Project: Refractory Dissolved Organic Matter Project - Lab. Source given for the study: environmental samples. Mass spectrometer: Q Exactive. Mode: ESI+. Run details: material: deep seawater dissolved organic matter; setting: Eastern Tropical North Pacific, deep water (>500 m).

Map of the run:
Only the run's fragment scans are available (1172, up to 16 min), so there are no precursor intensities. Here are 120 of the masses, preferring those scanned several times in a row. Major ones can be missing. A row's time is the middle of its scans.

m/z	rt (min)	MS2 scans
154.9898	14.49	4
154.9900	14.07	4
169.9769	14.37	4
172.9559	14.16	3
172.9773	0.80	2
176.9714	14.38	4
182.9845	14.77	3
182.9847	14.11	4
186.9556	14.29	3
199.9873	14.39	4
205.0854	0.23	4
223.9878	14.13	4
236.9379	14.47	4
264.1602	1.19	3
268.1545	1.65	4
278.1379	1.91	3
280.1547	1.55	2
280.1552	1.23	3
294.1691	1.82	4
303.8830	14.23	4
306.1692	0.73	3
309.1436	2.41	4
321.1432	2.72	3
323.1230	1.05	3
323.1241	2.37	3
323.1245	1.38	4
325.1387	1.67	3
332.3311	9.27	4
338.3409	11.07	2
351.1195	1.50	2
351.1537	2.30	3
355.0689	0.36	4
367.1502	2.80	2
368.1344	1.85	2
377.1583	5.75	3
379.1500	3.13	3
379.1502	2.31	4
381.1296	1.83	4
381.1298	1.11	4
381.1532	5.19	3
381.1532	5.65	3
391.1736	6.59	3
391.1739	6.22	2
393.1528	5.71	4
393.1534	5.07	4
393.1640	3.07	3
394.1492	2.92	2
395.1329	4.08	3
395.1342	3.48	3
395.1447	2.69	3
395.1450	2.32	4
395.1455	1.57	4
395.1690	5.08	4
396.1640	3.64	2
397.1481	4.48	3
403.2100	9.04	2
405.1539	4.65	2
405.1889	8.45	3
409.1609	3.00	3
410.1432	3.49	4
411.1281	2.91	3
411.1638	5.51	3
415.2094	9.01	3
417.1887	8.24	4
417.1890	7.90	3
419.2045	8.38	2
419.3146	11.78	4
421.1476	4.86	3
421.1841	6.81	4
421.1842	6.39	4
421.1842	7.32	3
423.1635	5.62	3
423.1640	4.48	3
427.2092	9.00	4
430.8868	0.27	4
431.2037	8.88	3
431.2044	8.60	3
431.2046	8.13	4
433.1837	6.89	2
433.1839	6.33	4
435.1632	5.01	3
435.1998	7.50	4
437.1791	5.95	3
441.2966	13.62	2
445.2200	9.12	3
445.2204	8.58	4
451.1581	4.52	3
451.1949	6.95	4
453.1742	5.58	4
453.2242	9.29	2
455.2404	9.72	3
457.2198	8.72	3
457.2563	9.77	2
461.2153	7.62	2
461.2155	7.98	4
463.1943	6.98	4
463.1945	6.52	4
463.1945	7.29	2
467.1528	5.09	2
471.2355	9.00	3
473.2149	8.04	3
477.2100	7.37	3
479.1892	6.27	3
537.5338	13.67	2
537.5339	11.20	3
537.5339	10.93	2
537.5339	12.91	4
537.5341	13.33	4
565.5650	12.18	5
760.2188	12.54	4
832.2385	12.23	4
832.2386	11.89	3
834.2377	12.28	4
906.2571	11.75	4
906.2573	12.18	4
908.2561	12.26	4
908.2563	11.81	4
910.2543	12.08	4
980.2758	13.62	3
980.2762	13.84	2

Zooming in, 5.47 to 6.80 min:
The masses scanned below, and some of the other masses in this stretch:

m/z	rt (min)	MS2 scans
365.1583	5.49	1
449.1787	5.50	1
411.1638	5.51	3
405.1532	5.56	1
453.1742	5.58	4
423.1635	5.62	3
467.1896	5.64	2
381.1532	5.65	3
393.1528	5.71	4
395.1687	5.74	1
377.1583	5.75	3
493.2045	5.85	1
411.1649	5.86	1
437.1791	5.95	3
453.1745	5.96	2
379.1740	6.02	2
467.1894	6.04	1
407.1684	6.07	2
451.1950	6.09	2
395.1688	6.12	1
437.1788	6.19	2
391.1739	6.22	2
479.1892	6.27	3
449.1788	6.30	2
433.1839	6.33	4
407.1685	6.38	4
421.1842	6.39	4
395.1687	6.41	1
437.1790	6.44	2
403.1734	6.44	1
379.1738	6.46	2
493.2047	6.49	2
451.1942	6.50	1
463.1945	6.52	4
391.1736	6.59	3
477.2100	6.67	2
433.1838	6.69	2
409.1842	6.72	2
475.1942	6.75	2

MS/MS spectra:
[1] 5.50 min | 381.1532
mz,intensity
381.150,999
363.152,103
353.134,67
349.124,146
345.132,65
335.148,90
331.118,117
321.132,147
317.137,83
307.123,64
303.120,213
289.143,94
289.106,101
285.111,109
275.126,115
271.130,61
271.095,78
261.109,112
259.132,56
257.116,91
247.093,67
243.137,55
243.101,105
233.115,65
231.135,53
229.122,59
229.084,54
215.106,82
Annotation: Losses from the precursor: 2 H2O to 345.132, CH2O2 to 335.148, C2H4O2 to 321.132, CH2O2 + H2O to 317.137.

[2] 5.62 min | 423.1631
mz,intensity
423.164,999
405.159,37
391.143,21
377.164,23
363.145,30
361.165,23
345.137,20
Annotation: Ion formula C21H27O9+; adduct and structure open. A better scan would help confirm this.

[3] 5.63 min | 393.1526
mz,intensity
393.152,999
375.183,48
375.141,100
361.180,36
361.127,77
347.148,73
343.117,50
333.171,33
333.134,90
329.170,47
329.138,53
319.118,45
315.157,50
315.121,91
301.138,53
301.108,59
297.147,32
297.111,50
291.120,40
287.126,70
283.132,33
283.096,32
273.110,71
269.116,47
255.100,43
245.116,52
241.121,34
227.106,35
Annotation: Likely formula C20H24O8 ([M+H]+, ion C20H25O8+). (p = 0.86).
Peak assignments:
- m/z 227.106 C15H15O2+ loss of C5H10O6
- m/z 241.121 C16H17O2+ loss of C4H8O6
- m/z 245.116 C15H17O3+ loss of C5H8O5
- m/z 255.100 C16H15O3+ loss of C4H10O5
- m/z 269.116 C17H17O3+ loss of C3H8O5
- m/z 273.110 C16H17O4+ loss of C4H8O4
- m/z 283.096 C17H15O4+
- m/z 283.132 C18H19O3+ loss of C2H6O5
- m/z 287.126 C17H19O4+ loss of C3H6O4
- m/z 297.111 C18H17O4+
- m/z 297.147 C19H21O3+ loss of CH4O5
- m/z 315.121 C18H19O5+ loss of C2H6O3
- m/z 315.157 C19H23O4+ loss of CH2O4
- m/z 329.138 C19H21O5+ loss of CH2O2 + H2O
- m/z 343.117 C19H19O6+
- m/z 347.148 C19H23O6+ loss of CH2O2
- m/z 361.127 C19H21O7+ loss of CH4O
- m/z 393.152 C20H25O8+ (precursor)

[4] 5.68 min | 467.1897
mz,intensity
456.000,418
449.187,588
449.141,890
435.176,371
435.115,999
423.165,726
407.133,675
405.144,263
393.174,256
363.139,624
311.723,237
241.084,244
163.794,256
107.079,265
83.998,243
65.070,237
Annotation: Tentative composition C23H31O10+. A better scan would help confirm this.

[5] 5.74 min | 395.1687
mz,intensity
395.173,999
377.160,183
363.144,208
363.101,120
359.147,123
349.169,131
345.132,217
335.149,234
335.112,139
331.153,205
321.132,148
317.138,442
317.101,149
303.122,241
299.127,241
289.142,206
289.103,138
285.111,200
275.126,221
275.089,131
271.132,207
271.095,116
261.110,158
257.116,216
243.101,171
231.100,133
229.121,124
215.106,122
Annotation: Losses from the precursor: 2 H2O to 359.147, C6H12O6 to 215.106.

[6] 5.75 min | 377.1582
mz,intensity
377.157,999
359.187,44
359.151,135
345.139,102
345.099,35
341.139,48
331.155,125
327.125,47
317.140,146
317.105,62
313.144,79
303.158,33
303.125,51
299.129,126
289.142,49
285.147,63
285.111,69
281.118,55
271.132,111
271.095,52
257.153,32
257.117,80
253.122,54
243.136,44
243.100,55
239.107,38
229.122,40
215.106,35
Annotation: Likely formula C20H24O7 ([M+H]+, ion C20H25O7+).

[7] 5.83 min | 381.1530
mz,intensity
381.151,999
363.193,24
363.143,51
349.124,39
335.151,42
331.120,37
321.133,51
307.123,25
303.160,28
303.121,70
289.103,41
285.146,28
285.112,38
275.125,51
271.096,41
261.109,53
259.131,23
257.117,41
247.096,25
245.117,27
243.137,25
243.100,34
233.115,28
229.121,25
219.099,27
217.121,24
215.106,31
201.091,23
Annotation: Likely formula C19H24O8 ([M+H]+, ion C19H25O8+). (p = 0.92).
Peak assignments:
- m/z 201.091 C13H13O2+ loss of C6H12O6
- m/z 215.106 C14H15O2+ loss of C5H10O6
- m/z 217.121 C14H17O2+ loss of C5H8O6
- m/z 229.121 C15H17O2+ loss of C4H8O6
- m/z 243.100 C15H15O3+ loss of C4H10O5
- m/z 243.137 C16H19O2+ loss of C3H6O6
- m/z 245.117 C15H17O3+ loss of C4H8O5
- m/z 247.096 C14H15O4+ loss of C5H10O4
- m/z 257.117 C16H17O3+ loss of C3H8O5
- m/z 259.131 C16H19O3+ loss of C3H6O5
- m/z 271.096 C16H15O4+
- m/z 285.112 C17H17O4+
- m/z 285.146 C18H21O3+ loss of CH4O5
- m/z 303.121 C17H19O5+ loss of C2H6O3
- m/z 321.133 C17H21O6+ loss of C2H4O2
- m/z 363.143 C19H23O7+ loss of H2O
- m/z 381.151 C19H25O8+ (precursor)

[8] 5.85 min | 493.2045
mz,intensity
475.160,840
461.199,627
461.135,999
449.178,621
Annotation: Tentative composition C25H33O10+. A better scan would help confirm this.

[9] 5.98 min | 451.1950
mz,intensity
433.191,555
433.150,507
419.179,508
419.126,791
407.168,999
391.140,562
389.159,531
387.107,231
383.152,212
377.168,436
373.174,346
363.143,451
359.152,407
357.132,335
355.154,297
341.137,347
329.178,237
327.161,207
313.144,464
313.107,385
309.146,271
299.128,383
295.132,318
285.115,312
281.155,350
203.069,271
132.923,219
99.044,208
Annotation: Tentative composition C23H31O9+. A better scan would help confirm this.

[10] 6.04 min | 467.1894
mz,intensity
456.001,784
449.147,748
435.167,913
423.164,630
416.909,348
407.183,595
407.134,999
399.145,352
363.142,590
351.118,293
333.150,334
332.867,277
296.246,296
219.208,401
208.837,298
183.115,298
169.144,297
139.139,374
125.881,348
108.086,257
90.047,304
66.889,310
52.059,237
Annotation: Tentative composition C23H31O10+. A better scan would help confirm this.

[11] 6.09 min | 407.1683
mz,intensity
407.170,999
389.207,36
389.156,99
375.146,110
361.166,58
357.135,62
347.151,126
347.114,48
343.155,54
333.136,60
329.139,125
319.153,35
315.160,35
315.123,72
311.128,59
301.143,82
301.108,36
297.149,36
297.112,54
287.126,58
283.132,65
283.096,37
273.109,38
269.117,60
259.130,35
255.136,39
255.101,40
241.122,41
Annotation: Tentative composition C21H27O8+. A better scan would help confirm this.

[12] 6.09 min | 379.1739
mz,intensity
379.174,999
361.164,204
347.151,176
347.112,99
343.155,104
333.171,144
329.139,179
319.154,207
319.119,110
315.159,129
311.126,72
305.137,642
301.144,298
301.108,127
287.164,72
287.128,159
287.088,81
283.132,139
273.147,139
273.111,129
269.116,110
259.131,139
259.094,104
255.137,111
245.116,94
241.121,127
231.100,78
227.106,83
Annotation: Ion formula C20H27O7+; adduct and structure open. (p = 0.99).
Peak assignments:
- m/z 227.106 C15H15O2+ loss of C5H12O5
- m/z 231.100 C14H15O3+ loss of C6H12O4
- m/z 241.121 C16H17O2+ loss of C4H10O5
- m/z 245.116 C15H17O3+ loss of C5H10O4
- m/z 255.137 C17H19O2+ loss of C3H8O5
- m/z 259.094 C15H15O4+ loss of C5H12O3
- m/z 259.131 C16H19O3+ loss of C4H8O4
- m/z 269.116 C17H17O3+
- m/z 273.111 C16H17O4+ loss of C4H10O3
- m/z 273.147 C17H21O3+ loss of C3H6O4
- m/z 283.132 C18H19O3+
- m/z 305.137 C17H21O5+ loss of C3H6O2
- m/z 311.126 C19H19O4+
- m/z 361.164 C20H25O6+ loss of H2O
- m/z 379.174 C20H27O7+ (precursor)

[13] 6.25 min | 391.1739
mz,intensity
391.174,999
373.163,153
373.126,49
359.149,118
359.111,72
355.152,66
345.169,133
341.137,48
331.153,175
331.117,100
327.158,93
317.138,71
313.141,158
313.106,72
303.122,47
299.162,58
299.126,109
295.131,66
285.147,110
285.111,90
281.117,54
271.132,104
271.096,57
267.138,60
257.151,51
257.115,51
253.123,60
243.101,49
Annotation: Likely formula C21H26O7 ([M+H]+, ion C21H27O7+). (p = 0.94).
Peak assignments:
- m/z 243.101 C15H15O3+ loss of C6H12O4
- m/z 257.115 C16H17O3+ loss of C5H10O4
- m/z 271.096 C16H15O4+ loss of C5H12O3
- m/z 271.132 C17H19O3+ loss of C4H8O4
- m/z 281.117 C18H17O3+
- m/z 285.111 C17H17O4+ loss of C4H10O3
- m/z 285.147 C18H21O3+ loss of C3H6O4
- m/z 295.131 C19H19O3+
- m/z 299.126 C18H19O4+ loss of C3H8O3
- m/z 299.162 C19H23O3+ loss of C2H4O4
- m/z 303.122 C17H19O5+ loss of C4H8O2
- m/z 313.106 C18H17O5+
- m/z 313.141 C19H21O4+ loss of C2H6O3
- m/z 317.138 C18H21O5+ loss of C3H6O2
- m/z 327.158 C20H23O4+ loss of CH2O2 + H2O
- m/z 331.117 C18H19O6+ loss of C3H8O
- m/z 331.153 C19H23O5+ loss of C2H4O2
- m/z 341.137 C20H21O5+
- m/z 345.169 C20H25O5+ loss of CH2O2
- m/z 355.152 C21H23O5+ loss of 2 H2O
- m/z 373.163 C21H25O6+ loss of H2O
- m/z 391.174 C21H27O7+ (precursor)

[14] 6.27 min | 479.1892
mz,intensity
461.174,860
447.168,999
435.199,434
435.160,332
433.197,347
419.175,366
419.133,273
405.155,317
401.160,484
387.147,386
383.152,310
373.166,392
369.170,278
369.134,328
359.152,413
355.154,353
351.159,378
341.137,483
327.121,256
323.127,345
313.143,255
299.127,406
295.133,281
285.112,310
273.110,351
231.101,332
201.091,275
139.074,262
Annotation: Losses from the precursor: CO2 to 435.199.

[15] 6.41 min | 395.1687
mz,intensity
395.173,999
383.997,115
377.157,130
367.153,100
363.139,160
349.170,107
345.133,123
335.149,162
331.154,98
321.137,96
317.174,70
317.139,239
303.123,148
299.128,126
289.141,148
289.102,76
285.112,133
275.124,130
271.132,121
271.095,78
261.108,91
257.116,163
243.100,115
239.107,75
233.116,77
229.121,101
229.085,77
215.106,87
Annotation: Losses from the precursor: H2O to 377.157, C6H10O5 to 233.116, C6H12O6 to 215.106.

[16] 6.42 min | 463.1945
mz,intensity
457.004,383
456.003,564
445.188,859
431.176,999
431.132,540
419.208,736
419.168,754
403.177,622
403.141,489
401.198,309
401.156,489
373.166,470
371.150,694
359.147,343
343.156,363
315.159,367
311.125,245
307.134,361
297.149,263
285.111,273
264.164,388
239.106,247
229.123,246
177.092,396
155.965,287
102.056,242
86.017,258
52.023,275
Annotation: Ion formula C24H31O9+; adduct and structure open. A better scan would help confirm this.

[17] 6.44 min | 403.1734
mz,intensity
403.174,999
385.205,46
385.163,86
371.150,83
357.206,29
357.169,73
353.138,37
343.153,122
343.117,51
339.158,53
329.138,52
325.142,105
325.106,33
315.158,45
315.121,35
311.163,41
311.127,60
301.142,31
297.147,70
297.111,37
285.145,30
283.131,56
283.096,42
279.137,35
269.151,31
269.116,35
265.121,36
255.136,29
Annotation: Likely formula C22H26O7 ([M+H]+, ion C22H27O7+). (p = 0.76).
Peak assignments:
- m/z 255.136 C17H19O2+ loss of C5H8O5
- m/z 265.121 C18H17O2+ loss of C4H10O5
- m/z 269.116 C17H17O3+ loss of C5H10O4
- m/z 279.137 C19H19O2+ loss of C3H8O5
- m/z 283.096 C17H15O4+ loss of C5H12O3
- m/z 283.131 C18H19O3+ loss of C4H8O4
- m/z 297.111 C18H17O4+ loss of C4H10O3
- m/z 297.147 C19H21O3+ loss of C3H6O4
- m/z 301.142 C18H21O4+ loss of C4H6O3
- m/z 311.127 C19H19O4+ loss of C3H8O3
- m/z 311.163 C20H23O3+ loss of C2H4O4
- m/z 315.121 C18H19O5+ loss of C4H8O2
- m/z 315.158 C19H23O4+ loss of C3H4O3
- m/z 325.106 C19H17O5+
- m/z 325.142 C20H21O4+ loss of C2H6O3
- m/z 329.138 C19H21O5+ loss of C3H6O2
- m/z 339.158 C21H23O4+ loss of CH2O2 + H2O
- m/z 343.117 C19H19O6+ loss of C3H8O
- m/z 343.153 C20H23O5+ loss of C2H4O2
- m/z 353.138 C21H21O5+
- m/z 357.169 C21H25O5+ loss of CH2O2
- m/z 385.163 C22H25O6+ loss of H2O
- m/z 403.174 C22H27O7+ (precursor)

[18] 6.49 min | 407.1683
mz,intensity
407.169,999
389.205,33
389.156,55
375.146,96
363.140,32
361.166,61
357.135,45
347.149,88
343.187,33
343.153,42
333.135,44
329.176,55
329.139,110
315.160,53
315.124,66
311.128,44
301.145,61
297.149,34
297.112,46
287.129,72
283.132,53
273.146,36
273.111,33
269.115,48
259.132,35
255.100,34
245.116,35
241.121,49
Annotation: Ion formula C21H27O8+; adduct and structure open. A better scan would help confirm this.

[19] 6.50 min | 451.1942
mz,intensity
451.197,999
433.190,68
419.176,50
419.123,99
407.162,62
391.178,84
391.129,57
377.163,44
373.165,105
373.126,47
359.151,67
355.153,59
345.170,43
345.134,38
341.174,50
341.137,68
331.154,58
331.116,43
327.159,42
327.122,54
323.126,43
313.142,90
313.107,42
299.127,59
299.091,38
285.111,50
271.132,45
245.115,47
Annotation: Likely formula C23H30O9 ([M+H]+, ion C23H31O9+).

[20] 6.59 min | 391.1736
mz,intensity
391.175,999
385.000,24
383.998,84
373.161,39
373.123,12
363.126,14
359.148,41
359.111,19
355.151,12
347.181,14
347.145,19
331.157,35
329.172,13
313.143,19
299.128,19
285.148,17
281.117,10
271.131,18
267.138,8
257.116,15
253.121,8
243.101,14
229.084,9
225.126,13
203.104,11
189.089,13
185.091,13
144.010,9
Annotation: Likely formula C21H26O7 ([M+H]+, ion C21H27O7+).

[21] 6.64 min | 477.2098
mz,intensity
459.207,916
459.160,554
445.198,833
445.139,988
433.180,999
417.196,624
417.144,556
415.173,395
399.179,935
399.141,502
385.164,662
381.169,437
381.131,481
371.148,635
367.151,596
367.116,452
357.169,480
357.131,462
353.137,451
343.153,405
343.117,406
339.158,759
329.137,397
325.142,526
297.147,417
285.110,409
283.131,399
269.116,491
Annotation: Likely formula C25H32O9 ([M+H]+, ion C25H33O9+). (p = 0.81).
Peak assignments:
- m/z 269.116 C17H17O3+
- m/z 283.131 C18H19O3+ loss of C7H14O6
- m/z 285.110 C17H17O4+ loss of C8H16O5
- m/z 297.147 C19H21O3+ loss of C6H12O6
- m/z 325.142 C20H21O4+ loss of C5H12O5
- m/z 329.137 C19H21O5+ loss of C6H12O4
- m/z 339.158 C21H23O4+ loss of C4H10O5
- m/z 343.117 C19H19O6+ loss of C6H14O3
- m/z 343.153 C20H23O5+ loss of C5H10O4
- m/z 357.131 C20H21O6+ loss of C5H12O3
- m/z 357.169 C21H25O5+ loss of C4H8O4
- m/z 367.151 C22H23O5+
- m/z 371.148 C21H23O6+ loss of C4H10O3
- m/z 381.131 C22H21O6+
- m/z 381.169 C23H25O5+
- m/z 385.164 C22H25O6+ loss of C3H8O3
- m/z 399.141 C22H23O7+
- m/z 399.179 C23H27O6+ loss of C2H6O3
- m/z 415.173 C23H27O7+ loss of C2H6O2

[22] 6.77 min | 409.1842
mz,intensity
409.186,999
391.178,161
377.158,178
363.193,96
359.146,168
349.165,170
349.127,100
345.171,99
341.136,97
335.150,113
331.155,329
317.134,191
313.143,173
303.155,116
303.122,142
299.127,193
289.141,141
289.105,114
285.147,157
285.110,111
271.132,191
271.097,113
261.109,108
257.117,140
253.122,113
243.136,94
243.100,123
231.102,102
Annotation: Losses from the precursor: CH4O to 377.158.

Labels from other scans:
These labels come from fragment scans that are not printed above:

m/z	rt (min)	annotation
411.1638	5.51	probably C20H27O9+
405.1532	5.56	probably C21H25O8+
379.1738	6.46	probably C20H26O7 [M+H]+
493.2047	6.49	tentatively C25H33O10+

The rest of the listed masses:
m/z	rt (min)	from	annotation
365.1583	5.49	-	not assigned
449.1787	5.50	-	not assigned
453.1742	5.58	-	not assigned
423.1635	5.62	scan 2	probably C21H27O9+
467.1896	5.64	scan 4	tentatively C23H31O10+
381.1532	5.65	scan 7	probably C19H24O8 [M+H]+
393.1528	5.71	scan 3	probably C20H24O8 [M+H]+
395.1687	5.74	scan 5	not assigned
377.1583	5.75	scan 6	probably C20H24O7 [M+H]+
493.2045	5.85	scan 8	tentatively C25H33O10+
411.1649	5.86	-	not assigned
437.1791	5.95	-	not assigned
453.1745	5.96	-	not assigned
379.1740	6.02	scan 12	C20H27O7+
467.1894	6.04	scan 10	tentatively C23H31O10+
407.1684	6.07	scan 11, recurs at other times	tentatively C21H27O8+ (perhaps background, or a peak's tail)
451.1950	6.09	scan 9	tentatively C23H31O9+
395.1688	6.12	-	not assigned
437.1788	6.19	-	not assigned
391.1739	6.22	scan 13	probably C21H26O7 [M+H]+
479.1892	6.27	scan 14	not assigned
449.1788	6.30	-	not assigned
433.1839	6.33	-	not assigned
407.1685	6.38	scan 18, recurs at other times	probably C21H27O8+ (perhaps background, or a peak's tail)
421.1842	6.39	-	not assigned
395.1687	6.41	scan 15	not assigned
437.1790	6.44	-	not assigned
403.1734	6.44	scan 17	probably C22H26O7 [M+H]+
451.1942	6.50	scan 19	probably C23H30O9 [M+H]+
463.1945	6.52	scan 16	probably C24H31O9+
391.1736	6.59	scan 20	probably C21H26O7 [M+H]+
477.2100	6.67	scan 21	probably C25H32O9 [M+H]+
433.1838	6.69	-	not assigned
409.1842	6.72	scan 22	not assigned
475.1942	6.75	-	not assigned